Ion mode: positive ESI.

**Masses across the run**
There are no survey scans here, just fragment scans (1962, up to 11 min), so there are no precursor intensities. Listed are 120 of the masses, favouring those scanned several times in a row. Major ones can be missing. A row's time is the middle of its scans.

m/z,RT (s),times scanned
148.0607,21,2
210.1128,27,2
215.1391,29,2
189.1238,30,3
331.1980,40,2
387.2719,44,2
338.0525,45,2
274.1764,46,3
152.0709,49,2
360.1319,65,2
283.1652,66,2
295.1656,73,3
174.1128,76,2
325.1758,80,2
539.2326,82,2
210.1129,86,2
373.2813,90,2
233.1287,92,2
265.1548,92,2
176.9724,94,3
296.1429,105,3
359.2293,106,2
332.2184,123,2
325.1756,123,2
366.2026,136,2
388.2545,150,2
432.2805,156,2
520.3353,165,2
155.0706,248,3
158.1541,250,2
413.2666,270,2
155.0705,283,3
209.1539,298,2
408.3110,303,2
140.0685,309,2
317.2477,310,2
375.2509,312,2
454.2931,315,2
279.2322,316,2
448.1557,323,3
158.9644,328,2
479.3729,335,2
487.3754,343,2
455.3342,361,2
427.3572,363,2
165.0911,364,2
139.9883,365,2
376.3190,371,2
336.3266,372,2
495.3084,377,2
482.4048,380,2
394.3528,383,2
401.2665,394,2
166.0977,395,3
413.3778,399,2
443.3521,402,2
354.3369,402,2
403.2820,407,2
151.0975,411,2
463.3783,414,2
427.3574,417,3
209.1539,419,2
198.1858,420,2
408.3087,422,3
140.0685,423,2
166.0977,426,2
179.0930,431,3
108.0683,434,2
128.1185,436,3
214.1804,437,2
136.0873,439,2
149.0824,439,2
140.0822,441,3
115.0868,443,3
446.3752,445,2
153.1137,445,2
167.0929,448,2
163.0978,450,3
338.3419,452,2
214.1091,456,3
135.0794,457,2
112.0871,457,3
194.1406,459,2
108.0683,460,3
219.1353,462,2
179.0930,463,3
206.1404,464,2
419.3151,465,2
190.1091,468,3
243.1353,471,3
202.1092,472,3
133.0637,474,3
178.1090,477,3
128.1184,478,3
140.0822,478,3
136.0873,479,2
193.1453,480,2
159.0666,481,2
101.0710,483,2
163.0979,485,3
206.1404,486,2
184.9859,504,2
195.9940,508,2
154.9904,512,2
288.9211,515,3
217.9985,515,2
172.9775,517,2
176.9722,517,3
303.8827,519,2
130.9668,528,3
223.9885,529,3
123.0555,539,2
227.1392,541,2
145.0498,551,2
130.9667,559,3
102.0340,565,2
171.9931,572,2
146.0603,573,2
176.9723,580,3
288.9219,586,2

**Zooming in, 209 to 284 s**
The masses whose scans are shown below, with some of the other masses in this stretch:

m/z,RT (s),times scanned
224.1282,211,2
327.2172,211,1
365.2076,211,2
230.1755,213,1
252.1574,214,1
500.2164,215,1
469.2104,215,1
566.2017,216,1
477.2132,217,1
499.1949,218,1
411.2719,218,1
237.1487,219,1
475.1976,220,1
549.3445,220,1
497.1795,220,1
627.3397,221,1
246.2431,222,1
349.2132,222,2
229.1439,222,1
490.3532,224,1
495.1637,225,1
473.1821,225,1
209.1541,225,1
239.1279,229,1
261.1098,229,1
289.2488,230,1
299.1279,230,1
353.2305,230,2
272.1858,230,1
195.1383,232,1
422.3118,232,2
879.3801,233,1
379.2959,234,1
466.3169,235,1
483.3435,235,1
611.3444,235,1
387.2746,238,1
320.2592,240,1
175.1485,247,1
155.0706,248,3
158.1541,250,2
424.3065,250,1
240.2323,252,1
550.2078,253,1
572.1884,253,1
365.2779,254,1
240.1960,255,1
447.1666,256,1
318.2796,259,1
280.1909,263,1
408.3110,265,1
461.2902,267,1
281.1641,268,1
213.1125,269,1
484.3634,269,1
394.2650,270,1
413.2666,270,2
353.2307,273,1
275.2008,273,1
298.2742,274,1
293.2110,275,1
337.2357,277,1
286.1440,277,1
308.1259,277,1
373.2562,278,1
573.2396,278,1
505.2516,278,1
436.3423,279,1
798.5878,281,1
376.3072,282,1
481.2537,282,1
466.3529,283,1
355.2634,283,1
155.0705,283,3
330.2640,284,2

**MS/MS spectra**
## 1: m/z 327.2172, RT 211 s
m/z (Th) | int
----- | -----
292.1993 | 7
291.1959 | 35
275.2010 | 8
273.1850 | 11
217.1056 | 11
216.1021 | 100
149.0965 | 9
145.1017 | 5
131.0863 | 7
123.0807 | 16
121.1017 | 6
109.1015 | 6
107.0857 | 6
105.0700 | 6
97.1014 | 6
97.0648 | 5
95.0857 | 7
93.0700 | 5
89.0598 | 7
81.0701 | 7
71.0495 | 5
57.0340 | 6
Ion formula C18H31O5+; adduct and structure open. This scan alone may not settle the call. Some main peaks are unassigned, so the spectrum may be mixed.

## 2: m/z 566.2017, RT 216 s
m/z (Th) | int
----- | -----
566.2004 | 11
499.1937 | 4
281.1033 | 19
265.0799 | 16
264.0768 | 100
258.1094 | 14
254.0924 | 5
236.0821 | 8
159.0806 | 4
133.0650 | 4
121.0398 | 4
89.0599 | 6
Best ion formula, uncertain: C29H27F3N5O4+.
Peak assignments: m/z 133.0650 C9H9O+; m/z 236.0821 C14H10N3O+; m/z 254.0924 C14H12N3O2+; m/z 258.1094 C16H14F2N+; m/z 264.0768 C15H10N3O2+; m/z 281.1033 C15H13N4O2+; m/z 499.1937 C29H25F2N4O2+; m/z 566.2004 C29H27F3N5O4+ precursor
Candidates for C29H26F3N5O4 [M+H]+, with the chance of each: CC1C(c2ccccc2O)CC(NC(=O)c2cnc3c(c2)CC2(C3)C(=O)Nc3ncccc32)C(=O)N1CC(F)(F)F (in silico) 0.05; CC1N(CC(F)(F)F)C(=O)C(NC(=O)c2cnc3c(c2)CC2(C3)C(=O)Nc3ncccc32)CC1(O)c1ccccc1 (in silico) 0.05; O=C(NC1CC(c2ccccc2)C(CO)N(CC(F)(F)F)C1=O)c1cnc2c(c1)CC1(C2)C(=O)Nc2ncccc21 (in silico) 0.03; something else 0.87

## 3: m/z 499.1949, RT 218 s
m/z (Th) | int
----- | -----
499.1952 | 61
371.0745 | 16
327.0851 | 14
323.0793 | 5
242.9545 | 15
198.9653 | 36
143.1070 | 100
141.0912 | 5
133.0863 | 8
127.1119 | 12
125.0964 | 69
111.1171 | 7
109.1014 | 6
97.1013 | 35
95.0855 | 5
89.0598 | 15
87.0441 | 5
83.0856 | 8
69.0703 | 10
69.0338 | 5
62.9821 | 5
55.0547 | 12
Small ions: 143.1070 C8H15O2+, 141.0912 C8H13O2+, 133.0863 C6H13O3+, 127.1119 C8H15O+, 125.0964 C8H13O+, 111.1171 C8H15+, 109.1014 C8H13+, 97.1013 C7H13+, 95.0855 C7H11+, 89.0598 C4H9O2+, 83.0856 C6H11+, 69.0703 C5H9+, 55.0547 C4H7+. No confident formula. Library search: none.

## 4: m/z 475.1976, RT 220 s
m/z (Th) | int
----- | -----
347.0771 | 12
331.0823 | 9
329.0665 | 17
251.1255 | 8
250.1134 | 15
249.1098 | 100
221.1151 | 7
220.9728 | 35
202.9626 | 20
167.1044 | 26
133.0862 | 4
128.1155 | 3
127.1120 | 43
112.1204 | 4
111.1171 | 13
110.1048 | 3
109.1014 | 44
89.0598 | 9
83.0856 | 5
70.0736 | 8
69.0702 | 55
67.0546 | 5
Best ion formula, uncertain: C20H36NaO9S+.
Peak assignments: m/z 67.0546 C5H7+; m/z 69.0702 C5H9+; m/z 83.0856 C6H11+; m/z 89.0598 C4H9O2+; m/z 109.1014 C8H13+; m/z 111.1171 C8H15+; m/z 127.1120 C8H15O+; m/z 133.0862 C6H13O3+; m/z 167.1044 C8H16NaO2+; m/z 202.9626 C4H4NaO6S+; m/z 220.9728 C4H6NaO7S+; m/z 221.1151 C11H18NaO3+; m/z 249.1098 C12H18NaO4+; m/z 251.1255 C12H20NaO4+; m/z 329.0665 C12H18NaO7S+; m/z 331.0823 C12H20NaO7S+; m/z 347.0771 C12H20NaO8S+

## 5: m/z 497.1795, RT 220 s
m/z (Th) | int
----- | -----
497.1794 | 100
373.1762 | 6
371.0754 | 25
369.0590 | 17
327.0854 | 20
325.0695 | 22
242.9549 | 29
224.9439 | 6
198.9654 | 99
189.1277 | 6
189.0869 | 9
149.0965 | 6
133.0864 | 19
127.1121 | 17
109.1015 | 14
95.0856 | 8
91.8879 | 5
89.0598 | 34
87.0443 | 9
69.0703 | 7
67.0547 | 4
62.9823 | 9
Small ions: 149.0965 C10H13O+, 133.0864 C6H13O3+, 127.1121 C8H15O+, 109.1015 C8H13+, 95.0856 C7H11+, 89.0598 C4H9O2+, 87.0443 C4H7O2+, 69.0703 C5H9+. Commonly read as 133.0864 (polyethylene glycol unit), 89.0598 (polyethylene glycol unit), though other structures fit. No confident formula. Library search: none.

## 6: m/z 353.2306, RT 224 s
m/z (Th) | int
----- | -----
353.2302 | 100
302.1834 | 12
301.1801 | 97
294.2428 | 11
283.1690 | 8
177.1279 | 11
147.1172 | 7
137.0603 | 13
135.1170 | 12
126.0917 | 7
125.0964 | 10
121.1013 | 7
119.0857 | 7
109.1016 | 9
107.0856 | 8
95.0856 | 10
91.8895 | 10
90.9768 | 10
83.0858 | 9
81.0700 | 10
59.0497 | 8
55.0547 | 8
Small ions: 147.1172 C11H15+, 137.0603 C8H9O2+, 135.1170 C10H15+, 126.0917 C7H12NO+, 125.0964 C8H13O+, 121.1013 C9H13+, 119.0857 C9H11+, 109.1016 C8H13+, 107.0856 C8H11+, 95.0856 C7H11+, 83.0858 C6H11+, 81.0700 C6H9+, 59.0497 C3H7O+, 55.0547 C4H7+. No confident formula. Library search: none.

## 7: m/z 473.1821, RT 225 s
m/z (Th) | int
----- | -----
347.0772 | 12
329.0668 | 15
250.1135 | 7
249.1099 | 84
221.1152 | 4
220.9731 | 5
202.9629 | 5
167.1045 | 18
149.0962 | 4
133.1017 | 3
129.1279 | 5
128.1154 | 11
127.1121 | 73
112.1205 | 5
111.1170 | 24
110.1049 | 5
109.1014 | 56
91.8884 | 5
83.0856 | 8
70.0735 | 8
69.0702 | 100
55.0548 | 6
Ion C20H34NaO9S+, likely [M+Na]+ of C20H34O9S; structure open.
Peak assignments: m/z 55.0548 C4H7+; m/z 69.0702 C5H9+; m/z 83.0856 C6H11+; m/z 109.1014 C8H13+; m/z 111.1170 C8H15+; m/z 127.1121 C8H15O+; m/z 129.1279 C8H17O+; m/z 167.1045 C8H16NaO2+; m/z 202.9629 C4H4NaO6S+; m/z 220.9731 C4H6NaO7S+; m/z 221.1152 C11H18NaO3+; m/z 249.1099 C12H18NaO4+; m/z 329.0668 C12H18NaO7S+; m/z 347.0772 C12H20NaO8S+

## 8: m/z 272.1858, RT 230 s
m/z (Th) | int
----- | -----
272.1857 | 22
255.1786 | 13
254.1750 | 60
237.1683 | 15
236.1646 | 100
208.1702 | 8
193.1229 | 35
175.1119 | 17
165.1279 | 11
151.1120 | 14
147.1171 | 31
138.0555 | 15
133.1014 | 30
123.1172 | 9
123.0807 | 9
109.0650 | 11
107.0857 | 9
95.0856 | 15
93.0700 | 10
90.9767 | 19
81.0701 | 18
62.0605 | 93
Tentatively the lipid NAE 12:2;O2 (C14H25NO4, [M+H]+).
Peak assignments: m/z 62.0605 C2H8NO+; m/z 81.0701 C6H9+; m/z 93.0700 C7H9+; m/z 95.0856 C7H11+; m/z 107.0857 C8H11+; m/z 109.0650 C7H9O+; m/z 123.0807 C8H11O+; m/z 123.1172 C9H15+; m/z 133.1014 C10H13+; m/z 138.0555 C7H8NO2+; m/z 147.1171 C11H15+; m/z 151.1120 C10H15O+; m/z 165.1279 C11H17O+; m/z 175.1119 C12H15O+; m/z 193.1229 C12H17O2+; m/z 208.1702 C13H22NO+; m/z 236.1646 C14H22NO2+; m/z 254.1750 C14H24NO3+; m/z 272.1857 C14H26NO4+ precursor

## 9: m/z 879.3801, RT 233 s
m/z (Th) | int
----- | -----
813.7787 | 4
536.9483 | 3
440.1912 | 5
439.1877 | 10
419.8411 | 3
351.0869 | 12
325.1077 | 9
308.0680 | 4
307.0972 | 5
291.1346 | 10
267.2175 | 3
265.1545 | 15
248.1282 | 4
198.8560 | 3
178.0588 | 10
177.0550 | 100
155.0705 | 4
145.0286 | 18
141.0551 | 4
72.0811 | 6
Ion C48H55N4O12+, likely [M+H]+ of C48H54N4O12; structure open.
Peak assignments: m/z 72.0811 C4H10N+; m/z 141.0551 C7H9O3+; m/z 145.0286 C9H5O2+; m/z 177.0550 C10H9O3+; m/z 248.1282 C14H18NO3+; m/z 265.1545 C14H21N2O3+; m/z 291.1346 C15H19N2O4+; m/z 307.0972 C19H15O4+; m/z 325.1077 C19H17O5+; m/z 351.0869 C20H15O6+; m/z 439.1877 C24H27N2O6+

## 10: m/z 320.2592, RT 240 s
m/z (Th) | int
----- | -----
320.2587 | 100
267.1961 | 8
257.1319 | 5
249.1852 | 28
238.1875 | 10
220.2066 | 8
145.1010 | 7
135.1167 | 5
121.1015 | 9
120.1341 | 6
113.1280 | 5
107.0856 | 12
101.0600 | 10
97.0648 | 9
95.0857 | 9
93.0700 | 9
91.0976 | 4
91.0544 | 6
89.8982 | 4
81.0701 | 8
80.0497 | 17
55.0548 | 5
Best ion formula, uncertain: C20H34NO2+.
Peak assignments: m/z 55.0548 C4H7+; m/z 80.0497 C5H6N+; m/z 81.0701 C6H9+; m/z 91.0544 C7H7+; m/z 93.0700 C7H9+; m/z 95.0857 C7H11+; m/z 97.0648 C6H9O+; m/z 101.0600 C5H9O2+; m/z 107.0856 C8H11+; m/z 121.1015 C9H13+; m/z 135.1167 C10H15+; m/z 145.1010 C11H13+; m/z 220.2066 C15H26N+; m/z 249.1852 C16H25O2+; m/z 320.2587 C20H34NO2+ precursor
Candidates for C20H34NO2 [M]+, with the chance of each: 15-pyridin-1-ium-1-ylpentadecanoic acid, O=C(O)CCCCCCCCCCCCCC[n+]1ccccc1 0.16; something else 0.84

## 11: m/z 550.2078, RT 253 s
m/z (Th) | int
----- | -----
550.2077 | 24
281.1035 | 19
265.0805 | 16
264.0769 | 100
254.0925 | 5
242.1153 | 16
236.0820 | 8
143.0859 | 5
[M+H]+ of C29H26F3N5O3, probably Ubrogepant, CC1C(c2ccccc2)CC(NC(=O)c2cnc3c(c2)CC2(C3)C(=O)Nc3ncccc32)C(=O)N1CC(F)(F)F. Likely class: Carboxylic acids and derivatives.
Peak assignments: m/z 143.0859 C11H11+; m/z 236.0820 C14H10N3O+ (*c1cnc2c(c1)CC1(C2)C(=O)Nc2ncccc21); m/z 242.1153 C13H15F3N+; m/z 254.0925 C14H12N3O2+; m/z 264.0769 C15H10N3O2+ (*C(=O)c1cnc2c(c1)CC1(C2)C(=O)Nc2ncccc21); m/z 281.1035 C15H13N4O2+ (*NC(=O)c1cnc2c(c1)CC1(C2)C(=O)Nc2ncccc21); m/z 550.2077 C29H27F3N5O3+ precursor
Candidates for C29H26F3N5O3 [M+H]+, with the chance of each: Ubrogepant, CC1C(c2ccccc2)CC(NC(=O)c2cnc3c(c2)CC2(C3)C(=O)Nc3ncccc32)C(=O)N1CC(F)(F)F 0.83; something else 0.17

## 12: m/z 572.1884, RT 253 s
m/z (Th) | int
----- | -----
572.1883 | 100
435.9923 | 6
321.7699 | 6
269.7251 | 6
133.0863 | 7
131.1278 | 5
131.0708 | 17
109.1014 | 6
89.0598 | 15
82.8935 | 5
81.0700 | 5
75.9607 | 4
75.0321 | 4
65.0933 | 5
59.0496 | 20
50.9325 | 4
Elutes with scan 11, and together they fit one molecule, C29H26F3N5O3, as [M+H]+ there and [M+Na]+ here. [M+Na]+ of C29H26F3N5O3, probably Ubrogepant, CC1C(c2ccccc2)CC(NC(=O)c2cnc3c(c2)CC2(C3)C(=O)Nc3ncccc32)C(=O)N1CC(F)(F)F. Likely class: Carboxylic acids and derivatives. This ion alone may not settle the call.
Peak assignments: m/z 59.0496 C3H7O+; m/z 81.0700 C6H9+; m/z 109.1014 C8H13+; m/z 572.1883 C29H26F3N5NaO3+ precursor

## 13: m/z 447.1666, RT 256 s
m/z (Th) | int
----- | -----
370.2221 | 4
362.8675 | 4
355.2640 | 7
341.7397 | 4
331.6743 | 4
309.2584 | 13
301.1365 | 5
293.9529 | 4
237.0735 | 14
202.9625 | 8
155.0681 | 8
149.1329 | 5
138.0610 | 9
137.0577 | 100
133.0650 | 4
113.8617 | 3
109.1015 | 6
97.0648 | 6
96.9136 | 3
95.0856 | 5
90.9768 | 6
Small ions: 149.1329 C11H17+, 109.1015 C8H13+, 97.0648 C6H9O+. No confident formula. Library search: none.

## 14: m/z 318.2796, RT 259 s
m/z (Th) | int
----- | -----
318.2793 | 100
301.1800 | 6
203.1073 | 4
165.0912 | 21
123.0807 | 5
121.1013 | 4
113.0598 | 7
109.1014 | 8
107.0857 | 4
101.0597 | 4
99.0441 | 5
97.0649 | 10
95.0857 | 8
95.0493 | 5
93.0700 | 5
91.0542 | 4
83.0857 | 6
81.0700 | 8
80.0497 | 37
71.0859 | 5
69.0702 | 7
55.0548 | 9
Best ion formula, uncertain: C21H36NO+.
Peak assignments: m/z 55.0548 C4H7+; m/z 69.0702 C5H9+; m/z 71.0859 C5H11+; m/z 80.0497 C5H6N+; m/z 81.0700 C6H9+; m/z 83.0857 C6H11+; m/z 91.0542 C7H7+; m/z 93.0700 C7H9+; m/z 95.0493 C6H7O+; m/z 95.0857 C7H11+; m/z 97.0649 C6H9O+; m/z 107.0857 C8H11+; m/z 109.1014 C8H13+; m/z 121.1013 C9H13+; m/z 123.0807 C8H11O+; m/z 318.2793 C21H36NO+ precursor
Candidates for C21H36NO [M]+, with the chance of each: CC(=O)CCCCCCCCCCCCCC[n+]1ccccc1 (in silico) 0.06; 16-pyridin-1-ium-1-ylhexadecanal, O=CCCCCCCCCCCCCCCC[n+]1ccccc1 0.05; something else 0.89

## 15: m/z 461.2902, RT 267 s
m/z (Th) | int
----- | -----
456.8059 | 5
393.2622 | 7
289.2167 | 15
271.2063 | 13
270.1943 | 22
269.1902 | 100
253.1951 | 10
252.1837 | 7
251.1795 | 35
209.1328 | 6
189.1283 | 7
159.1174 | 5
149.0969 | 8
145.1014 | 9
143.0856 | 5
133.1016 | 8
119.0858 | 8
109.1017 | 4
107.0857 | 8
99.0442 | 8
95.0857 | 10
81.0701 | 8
Ion C27H41O6+, likely [M+H]+ of C27H40O6; structure open. Likely class: Steroids and steroid derivatives.
Peak assignments: m/z 81.0701 C6H9+; m/z 95.0857 C7H11+; m/z 99.0442 C5H7O2+; m/z 107.0857 C8H11+; m/z 109.1017 C8H13+; m/z 119.0858 C9H11+; m/z 133.1016 C10H13+; m/z 143.0856 C11H11+; m/z 145.1014 C11H13+; m/z 149.0969 C10H13O+; m/z 159.1174 C12H15+; m/z 189.1283 C13H17O+; m/z 209.1328 C16H17+; m/z 251.1795 C19H23+; m/z 253.1951 C19H25+; m/z 269.1902 C19H25O+; m/z 271.2063 C19H27O+; m/z 289.2167 C19H29O2+

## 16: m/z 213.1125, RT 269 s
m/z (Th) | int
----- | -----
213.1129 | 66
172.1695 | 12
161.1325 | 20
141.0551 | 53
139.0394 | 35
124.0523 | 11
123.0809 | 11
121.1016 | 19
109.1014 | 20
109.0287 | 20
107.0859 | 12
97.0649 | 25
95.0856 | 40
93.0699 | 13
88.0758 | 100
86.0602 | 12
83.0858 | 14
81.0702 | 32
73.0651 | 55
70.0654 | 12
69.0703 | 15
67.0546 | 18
Mass differences fit C5H8O4 to 81.0702, C6H10O4 to 67.0546. Small ions: 141.0551 C7H9O3+, 139.0394 C7H7O3+, 123.0809 C8H11O+, 121.1016 C9H13+, 109.1014 C8H13+, 109.0287 C6H5O2+, 107.0859 C8H11+, 97.0649 C6H9O+, 95.0856 C7H11+, 93.0699 C7H9+, 88.0758 C4H10NO+, 83.0858 C6H11+, 81.0702 C6H9+, 73.0651 C4H9O+, 70.0654 C4H8N+, 69.0703 C5H9+, 67.0546 C5H7+. No confident formula. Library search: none.

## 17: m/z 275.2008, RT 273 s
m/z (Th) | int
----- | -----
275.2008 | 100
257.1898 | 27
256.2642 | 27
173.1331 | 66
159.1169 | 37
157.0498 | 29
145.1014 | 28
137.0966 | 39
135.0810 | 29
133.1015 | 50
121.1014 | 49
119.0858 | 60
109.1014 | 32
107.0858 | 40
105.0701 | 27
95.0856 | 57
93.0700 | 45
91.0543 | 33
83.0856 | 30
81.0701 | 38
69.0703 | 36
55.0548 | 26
Ion formula C18H27O2+; adduct and structure open. This scan alone may not settle the call.
Peak assignments: m/z 55.0548 C4H7+; m/z 69.0703 C5H9+; m/z 81.0701 C6H9+; m/z 83.0856 C6H11+; m/z 91.0543 C7H7+; m/z 93.0700 C7H9+; m/z 95.0856 C7H11+; m/z 105.0701 C8H9+; m/z 107.0858 C8H11+; m/z 109.1014 C8H13+; m/z 119.0858 C9H11+; m/z 121.1014 C9H13+; m/z 133.1015 C10H13+; m/z 135.0810 C9H11O+; m/z 137.0966 C9H13O+; m/z 145.1014 C11H13+; m/z 159.1169 C12H15+; m/z 173.1331 C13H17+; m/z 257.1898 C18H25O+; m/z 275.2008 C18H27O2+ precursor

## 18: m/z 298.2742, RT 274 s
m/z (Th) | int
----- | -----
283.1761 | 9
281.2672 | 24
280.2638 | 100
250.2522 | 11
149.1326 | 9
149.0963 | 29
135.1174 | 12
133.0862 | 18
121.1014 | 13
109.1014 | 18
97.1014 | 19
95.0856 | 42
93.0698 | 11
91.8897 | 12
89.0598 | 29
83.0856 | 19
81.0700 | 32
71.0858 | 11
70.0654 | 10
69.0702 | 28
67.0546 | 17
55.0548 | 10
Ion C18H36NO2+, likely [M+H]+ of C18H35NO2; structure open.
Peak assignments: m/z 55.0548 C4H7+; m/z 67.0546 C5H7+; m/z 69.0702 C5H9+; m/z 70.0654 C4H8N+; m/z 71.0858 C5H11+; m/z 81.0700 C6H9+; m/z 83.0856 C6H11+; m/z 93.0698 C7H9+; m/z 95.0856 C7H11+; m/z 97.1014 C7H13+; m/z 109.1014 C8H13+; m/z 121.1014 C9H13+; m/z 135.1174 C10H15+; m/z 149.0963 C10H13O+; m/z 149.1326 C11H17+; m/z 280.2638 C18H34NO+

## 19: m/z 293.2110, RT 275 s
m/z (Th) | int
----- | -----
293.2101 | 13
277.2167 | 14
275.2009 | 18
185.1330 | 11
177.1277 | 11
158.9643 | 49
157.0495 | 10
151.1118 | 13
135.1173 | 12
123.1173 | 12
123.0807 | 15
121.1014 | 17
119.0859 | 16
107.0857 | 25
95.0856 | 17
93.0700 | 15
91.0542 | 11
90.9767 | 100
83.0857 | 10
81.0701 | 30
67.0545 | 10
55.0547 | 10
Ion formula C18H29O3+; adduct and structure open.
Peak assignments: m/z 55.0547 C4H7+; m/z 67.0545 C5H7+; m/z 81.0701 C6H9+; m/z 83.0857 C6H11+; m/z 91.0542 C7H7+; m/z 93.0700 C7H9+; m/z 95.0856 C7H11+; m/z 107.0857 C8H11+; m/z 119.0859 C9H11+; m/z 121.1014 C9H13+; m/z 123.0807 C8H11O+; m/z 123.1173 C9H15+; m/z 135.1173 C10H15+; m/z 151.1118 C10H15O+; m/z 177.1277 C12H17O+; m/z 275.2009 C18H27O2+; m/z 293.2101 C18H29O3+ precursor

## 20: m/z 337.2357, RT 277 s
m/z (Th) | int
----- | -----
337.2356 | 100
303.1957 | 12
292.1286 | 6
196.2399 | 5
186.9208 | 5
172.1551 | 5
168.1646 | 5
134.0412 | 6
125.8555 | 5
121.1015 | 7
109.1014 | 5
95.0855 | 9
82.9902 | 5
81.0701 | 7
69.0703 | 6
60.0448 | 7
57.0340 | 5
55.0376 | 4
Ion formula C18H34NaO4+; adduct and structure open. This ion alone may not settle the call.

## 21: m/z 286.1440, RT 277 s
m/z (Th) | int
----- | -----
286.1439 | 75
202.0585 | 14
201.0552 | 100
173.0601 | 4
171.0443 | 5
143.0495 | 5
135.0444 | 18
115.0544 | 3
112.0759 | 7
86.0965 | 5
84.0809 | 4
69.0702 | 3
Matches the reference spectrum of Piperine. Formula C17H19NO3, ion [M+H]+, structure O=C(C=CC=Cc1ccc2c(c1)OCO2)N1CCCCC1. Class: Alkaloids and derivatives.
Peak assignments: m/z 69.0702 C5H9+; m/z 84.0809 C5H10N+ tetrahydropyridinium (piperidine type); m/z 86.0965 C5H12N+ (*N1CCCCC1); m/z 112.0759 C6H10NO+ (*C(=O)N1CCCCC1); m/z 115.0544 C9H7+; m/z 135.0444 C8H7O2+; m/z 143.0495 C10H7O+; m/z 171.0443 C11H7O2+; m/z 173.0601 C11H9O2+ (*C=CC=Cc1ccc2c(c1)OCO2); m/z 201.0552 C12H9O3+ (*C(=O)C=CC=Cc1ccc2c(c1)OCO2); m/z 286.1439 C17H20NO3+ precursor

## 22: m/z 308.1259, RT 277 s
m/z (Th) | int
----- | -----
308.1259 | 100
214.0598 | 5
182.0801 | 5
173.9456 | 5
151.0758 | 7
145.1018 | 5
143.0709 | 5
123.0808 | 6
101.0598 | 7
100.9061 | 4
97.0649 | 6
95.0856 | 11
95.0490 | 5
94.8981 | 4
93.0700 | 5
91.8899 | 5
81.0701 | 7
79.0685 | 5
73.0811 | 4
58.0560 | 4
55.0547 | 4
Elutes with scan 21, and the two masses fit one molecule, C17H19NO3, as [M+H]+ there and [M+Na]+ here. The ion is then C17H19NNaO3+.
Peak assignments: m/z 55.0547 C4H7+; m/z 81.0701 C6H9+; m/z 93.0700 C7H9+; m/z 95.0490 C6H7O+; m/z 95.0856 C7H11+; m/z 97.0649 C6H9O+; m/z 101.0598 C5H9O2+; m/z 123.0808 C8H11O+; m/z 143.0709 C7H11O3+; m/z 145.1018 C11H13+; m/z 151.0758 C9H11O2+; m/z 214.0598 C11H11NaO3+•; m/z 308.1259 C17H19NNaO3+ precursor
Candidates for C17H19NO3 [M+Na]+, with the chance of each: C=CCn1c(CCC(=O)O)ccc1-c1ccc(OC)cc1 0.16; 1-(4-aminophenyl)-3-(2,3-dimethoxyphenyl)propan-1-one, COc1cccc(CCC(=O)c2ccc(N)cc2)c1OC 0.08; CCN1C(=O)C(=Cc2ccc(C)cc2)C(C(=O)OC)=C1C 0.03; something else 0.73

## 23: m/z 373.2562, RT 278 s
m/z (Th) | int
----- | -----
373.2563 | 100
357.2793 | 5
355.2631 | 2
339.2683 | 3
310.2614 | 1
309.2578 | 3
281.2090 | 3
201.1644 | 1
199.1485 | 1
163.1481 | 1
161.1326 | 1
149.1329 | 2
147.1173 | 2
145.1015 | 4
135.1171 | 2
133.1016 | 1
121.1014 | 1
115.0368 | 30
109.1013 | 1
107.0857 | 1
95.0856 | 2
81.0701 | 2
Small ions: 149.1329 C11H17+, 147.1173 C11H15+, 145.1015 C11H13+, 135.1171 C10H15+, 95.0856 C7H11+, 81.0701 C6H9+. No confident formula. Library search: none.

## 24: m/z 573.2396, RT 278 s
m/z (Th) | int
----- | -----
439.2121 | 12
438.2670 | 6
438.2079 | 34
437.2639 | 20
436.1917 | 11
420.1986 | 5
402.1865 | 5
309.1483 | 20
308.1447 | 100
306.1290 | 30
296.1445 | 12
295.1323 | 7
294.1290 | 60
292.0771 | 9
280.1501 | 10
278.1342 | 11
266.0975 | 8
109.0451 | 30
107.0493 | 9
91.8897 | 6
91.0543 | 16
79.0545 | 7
Ion C33H34FN2O6+, likely [M+H]+ of C33H33FN2O6; structure open.
Peak assignments: m/z 79.0545 C6H7+; m/z 91.0543 C7H7+; m/z 107.0493 C7H7O+; m/z 109.0451 C7H6F+; m/z 278.1342 C19H17FN+; m/z 280.1501 C19H19FN+; m/z 420.1986 C26H27FNO3+; m/z 437.2639 C32H34F+

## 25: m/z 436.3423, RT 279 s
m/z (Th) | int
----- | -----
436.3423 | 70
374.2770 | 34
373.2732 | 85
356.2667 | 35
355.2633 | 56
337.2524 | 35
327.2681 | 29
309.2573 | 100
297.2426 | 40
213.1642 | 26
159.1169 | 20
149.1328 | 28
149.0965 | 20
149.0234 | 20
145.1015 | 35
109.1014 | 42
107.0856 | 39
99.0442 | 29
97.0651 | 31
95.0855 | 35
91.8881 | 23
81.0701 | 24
Best ion formula, uncertain: C26H46NO4+. Likely class: Steroids and steroid derivatives.
Peak assignments: m/z 81.0701 C6H9+; m/z 95.0855 C7H11+; m/z 97.0651 C6H9O+; m/z 99.0442 C5H7O2+; m/z 107.0856 C8H11+; m/z 109.1014 C8H13+; m/z 145.1015 C11H13+; m/z 149.0234 C8H5O3+; m/z 149.0965 C10H13O+; m/z 149.1328 C11H17+; m/z 159.1169 C12H15+; m/z 213.1642 C16H21+; m/z 297.2426 C18H33O3+; m/z 309.2573 C23H33+; m/z 327.2681 C23H35O+; m/z 337.2524 C24H33O+; m/z 355.2633 C24H35O2+; m/z 373.2732 C24H37O3+; m/z 436.3423 C26H46NO4+ precursor

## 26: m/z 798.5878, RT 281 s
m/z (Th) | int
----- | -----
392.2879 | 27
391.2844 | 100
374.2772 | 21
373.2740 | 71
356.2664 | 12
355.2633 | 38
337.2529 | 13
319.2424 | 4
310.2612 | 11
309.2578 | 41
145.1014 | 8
[2M+NH4]+ of C24H38O4; best candidate, uncertain: 12-Ketolithocholic acid, CC(CCC(=O)O)C1CCC2C3CCC4CC(O)CCC4(C)C3CC(=O)C12C. Likely class: Steroids and steroid derivatives. This ion alone may not settle the call.
Peak assignments: m/z 145.1014 C11H13+; m/z 309.2578 C23H33+; m/z 337.2529 C24H33O+; m/z 355.2633 C24H35O2+; m/z 373.2740 C24H37O3+; m/z 391.2844 C24H39O4+

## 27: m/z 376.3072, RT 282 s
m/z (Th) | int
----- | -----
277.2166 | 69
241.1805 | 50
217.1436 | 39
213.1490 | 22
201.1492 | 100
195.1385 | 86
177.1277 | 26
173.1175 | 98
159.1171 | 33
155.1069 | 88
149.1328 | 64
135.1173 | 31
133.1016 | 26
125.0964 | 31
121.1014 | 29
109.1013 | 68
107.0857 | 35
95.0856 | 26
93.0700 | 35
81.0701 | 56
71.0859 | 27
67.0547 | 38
Ion C20H42NO5+, likely [M+NH4]+ of C20H38O5; structure open.
Peak assignments: m/z 67.0547 C5H7+; m/z 71.0859 C5H11+; m/z 81.0701 C6H9+; m/z 93.0700 C7H9+; m/z 95.0856 C7H11+; m/z 107.0857 C8H11+; m/z 109.1013 C8H13+; m/z 121.1014 C9H13+; m/z 125.0964 C8H13O+; m/z 133.1016 C10H13+; m/z 135.1173 C10H15+; m/z 149.1328 C11H17+; m/z 155.1069 C9H15O2+; m/z 159.1171 C12H15+; m/z 173.1175 C9H17O3+; m/z 177.1277 C12H17O+; m/z 195.1385 C12H19O2+; m/z 201.1492 C11H21O3+; m/z 217.1436 C11H21O4+; m/z 277.2166 C18H29O2+

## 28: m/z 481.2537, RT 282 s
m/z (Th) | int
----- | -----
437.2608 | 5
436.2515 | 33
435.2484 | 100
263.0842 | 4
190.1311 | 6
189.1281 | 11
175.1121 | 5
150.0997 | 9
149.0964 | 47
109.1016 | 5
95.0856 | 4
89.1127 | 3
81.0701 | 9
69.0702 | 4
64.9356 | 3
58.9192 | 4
Mass differences fit CH2O2 to 435.2484. Small ions: 149.0964 C10H13O+, 81.0701 C6H9+. No confident formula. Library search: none.

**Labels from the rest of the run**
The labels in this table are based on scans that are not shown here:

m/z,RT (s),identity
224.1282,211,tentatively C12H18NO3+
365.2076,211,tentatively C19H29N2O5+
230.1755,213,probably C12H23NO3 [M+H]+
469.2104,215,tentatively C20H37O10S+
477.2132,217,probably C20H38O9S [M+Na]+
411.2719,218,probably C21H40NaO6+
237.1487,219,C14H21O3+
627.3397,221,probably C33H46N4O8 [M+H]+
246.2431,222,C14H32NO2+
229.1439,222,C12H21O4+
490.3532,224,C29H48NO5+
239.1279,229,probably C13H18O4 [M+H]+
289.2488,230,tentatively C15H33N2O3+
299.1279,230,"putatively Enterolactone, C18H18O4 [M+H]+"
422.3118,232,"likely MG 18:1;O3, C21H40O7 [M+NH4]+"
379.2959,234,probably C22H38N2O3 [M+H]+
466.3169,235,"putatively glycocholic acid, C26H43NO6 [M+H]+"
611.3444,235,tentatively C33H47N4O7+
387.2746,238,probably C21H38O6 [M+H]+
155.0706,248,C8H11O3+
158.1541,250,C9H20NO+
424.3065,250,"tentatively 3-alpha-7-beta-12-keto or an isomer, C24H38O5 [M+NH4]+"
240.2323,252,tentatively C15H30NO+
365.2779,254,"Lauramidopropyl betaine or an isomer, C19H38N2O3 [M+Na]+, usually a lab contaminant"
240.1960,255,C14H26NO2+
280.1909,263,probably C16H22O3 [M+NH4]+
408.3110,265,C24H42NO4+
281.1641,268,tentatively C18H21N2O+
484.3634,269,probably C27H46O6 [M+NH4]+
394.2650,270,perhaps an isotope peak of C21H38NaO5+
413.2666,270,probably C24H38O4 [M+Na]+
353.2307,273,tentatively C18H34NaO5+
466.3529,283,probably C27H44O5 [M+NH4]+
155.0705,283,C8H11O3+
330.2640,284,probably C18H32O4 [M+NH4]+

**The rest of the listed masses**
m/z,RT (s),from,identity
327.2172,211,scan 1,probably C18H31O5+ (the spectrum may be mixed)
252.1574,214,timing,probably [M+Na]+ of the molecule that gives 230.1755 (C12H23NO3)
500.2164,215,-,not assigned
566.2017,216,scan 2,tentatively C29H27F3N5O4+
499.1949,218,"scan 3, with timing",probably [M+2Na-H]+ of the molecule that gives 477.2132 (C20H38O9S)
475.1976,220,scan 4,tentatively C20H36NaO9S+
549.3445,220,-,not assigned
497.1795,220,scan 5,not assigned
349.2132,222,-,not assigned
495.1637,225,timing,probably [M+2Na-H]+ of the molecule that gives 473.1821 (C20H34O9S)
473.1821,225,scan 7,probably C20H34O9S [M+Na]+
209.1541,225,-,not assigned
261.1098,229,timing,probably [M+Na]+ of the molecule that gives 239.1279 (C13H18O4)
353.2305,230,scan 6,not assigned
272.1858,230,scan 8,"tentatively NAE 12:2;O2, C14H25NO4 [M+H]+"
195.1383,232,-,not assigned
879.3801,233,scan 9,probably C48H54N4O12 [M+H]+
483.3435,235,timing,probably [M+NH4]+ of the molecule that gives 466.3169 (putatively glycocholic acid)
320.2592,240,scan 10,tentatively C20H34NO2+
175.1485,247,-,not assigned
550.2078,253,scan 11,"likely Ubrogepant, C29H26F3N5O3 [M+H]+"
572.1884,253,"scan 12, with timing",probably [M+Na]+ of the molecule that gives 550.2078 (likely Ubrogepant)
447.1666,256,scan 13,not assigned
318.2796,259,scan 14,tentatively C21H36NO+
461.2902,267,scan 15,probably C27H40O6 [M+H]+
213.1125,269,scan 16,not assigned
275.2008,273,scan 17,probably C18H27O2+
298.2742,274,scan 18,probably C18H35NO2 [M+H]+
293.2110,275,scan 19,C18H29O3+
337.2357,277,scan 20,probably C18H34NaO4+
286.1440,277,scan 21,"putatively Piperine, C17H19NO3 [M+H]+"
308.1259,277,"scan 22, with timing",probably [M+Na]+ of the molecule that gives 286.1440 (putatively Piperine)
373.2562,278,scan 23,not assigned
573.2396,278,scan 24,probably C33H33FN2O6 [M+H]+
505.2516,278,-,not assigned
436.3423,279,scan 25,tentatively C26H46NO4+
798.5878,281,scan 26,"tentatively 12-Ketolithocholic acid, C24H38O4 [2M+NH4]+"
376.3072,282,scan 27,probably C20H38O5 [M+NH4]+
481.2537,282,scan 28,not assigned
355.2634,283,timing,probably [M+H-2H2O]+ of the molecule that gives 798.5878 (tentatively 12-Ketolithocholic acid)

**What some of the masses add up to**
- At 213 s, 2 masses probably come from one molecule, C12H23NO3: 230.1755 [M+H]+ and 252.1574 [M+Na]+.
- At 217 s, 2 masses probably come from one molecule, C20H38O9S: 477.2132 [M+Na]+ and 499.1949 [M+2Na-H]+.
- At 225 s, 2 masses probably come from one molecule, C20H34O9S: 473.1821 [M+Na]+ and 495.1637 [M+2Na-H]+.
- At 229 s, 2 masses probably come from one molecule, C13H18O4: 239.1279 [M+H]+ and 261.1098 [M+Na]+.
- At 235 s, 2 masses probably come from one molecule, putatively glycocholic acid (C26H43NO6): 466.3169 [M+H]+ and 483.3435 [M+NH4]+.
- At 253 s, 2 masses probably come from one molecule, likely Ubrogepant (C29H26F3N5O3): 550.2078 [M+H]+ and 572.1884 [M+Na]+.
- At 277 s, 2 masses probably come from one molecule, putatively Piperine (C17H19NO3): 286.1440 [M+H]+ and 308.1259 [M+Na]+.
- At 281 s, 2 masses probably come from one molecule, tentatively 12-Ketolithocholic acid (C24H38O4): 798.5878 [2M+NH4]+ and 355.2634 [M+H-2H2O]+.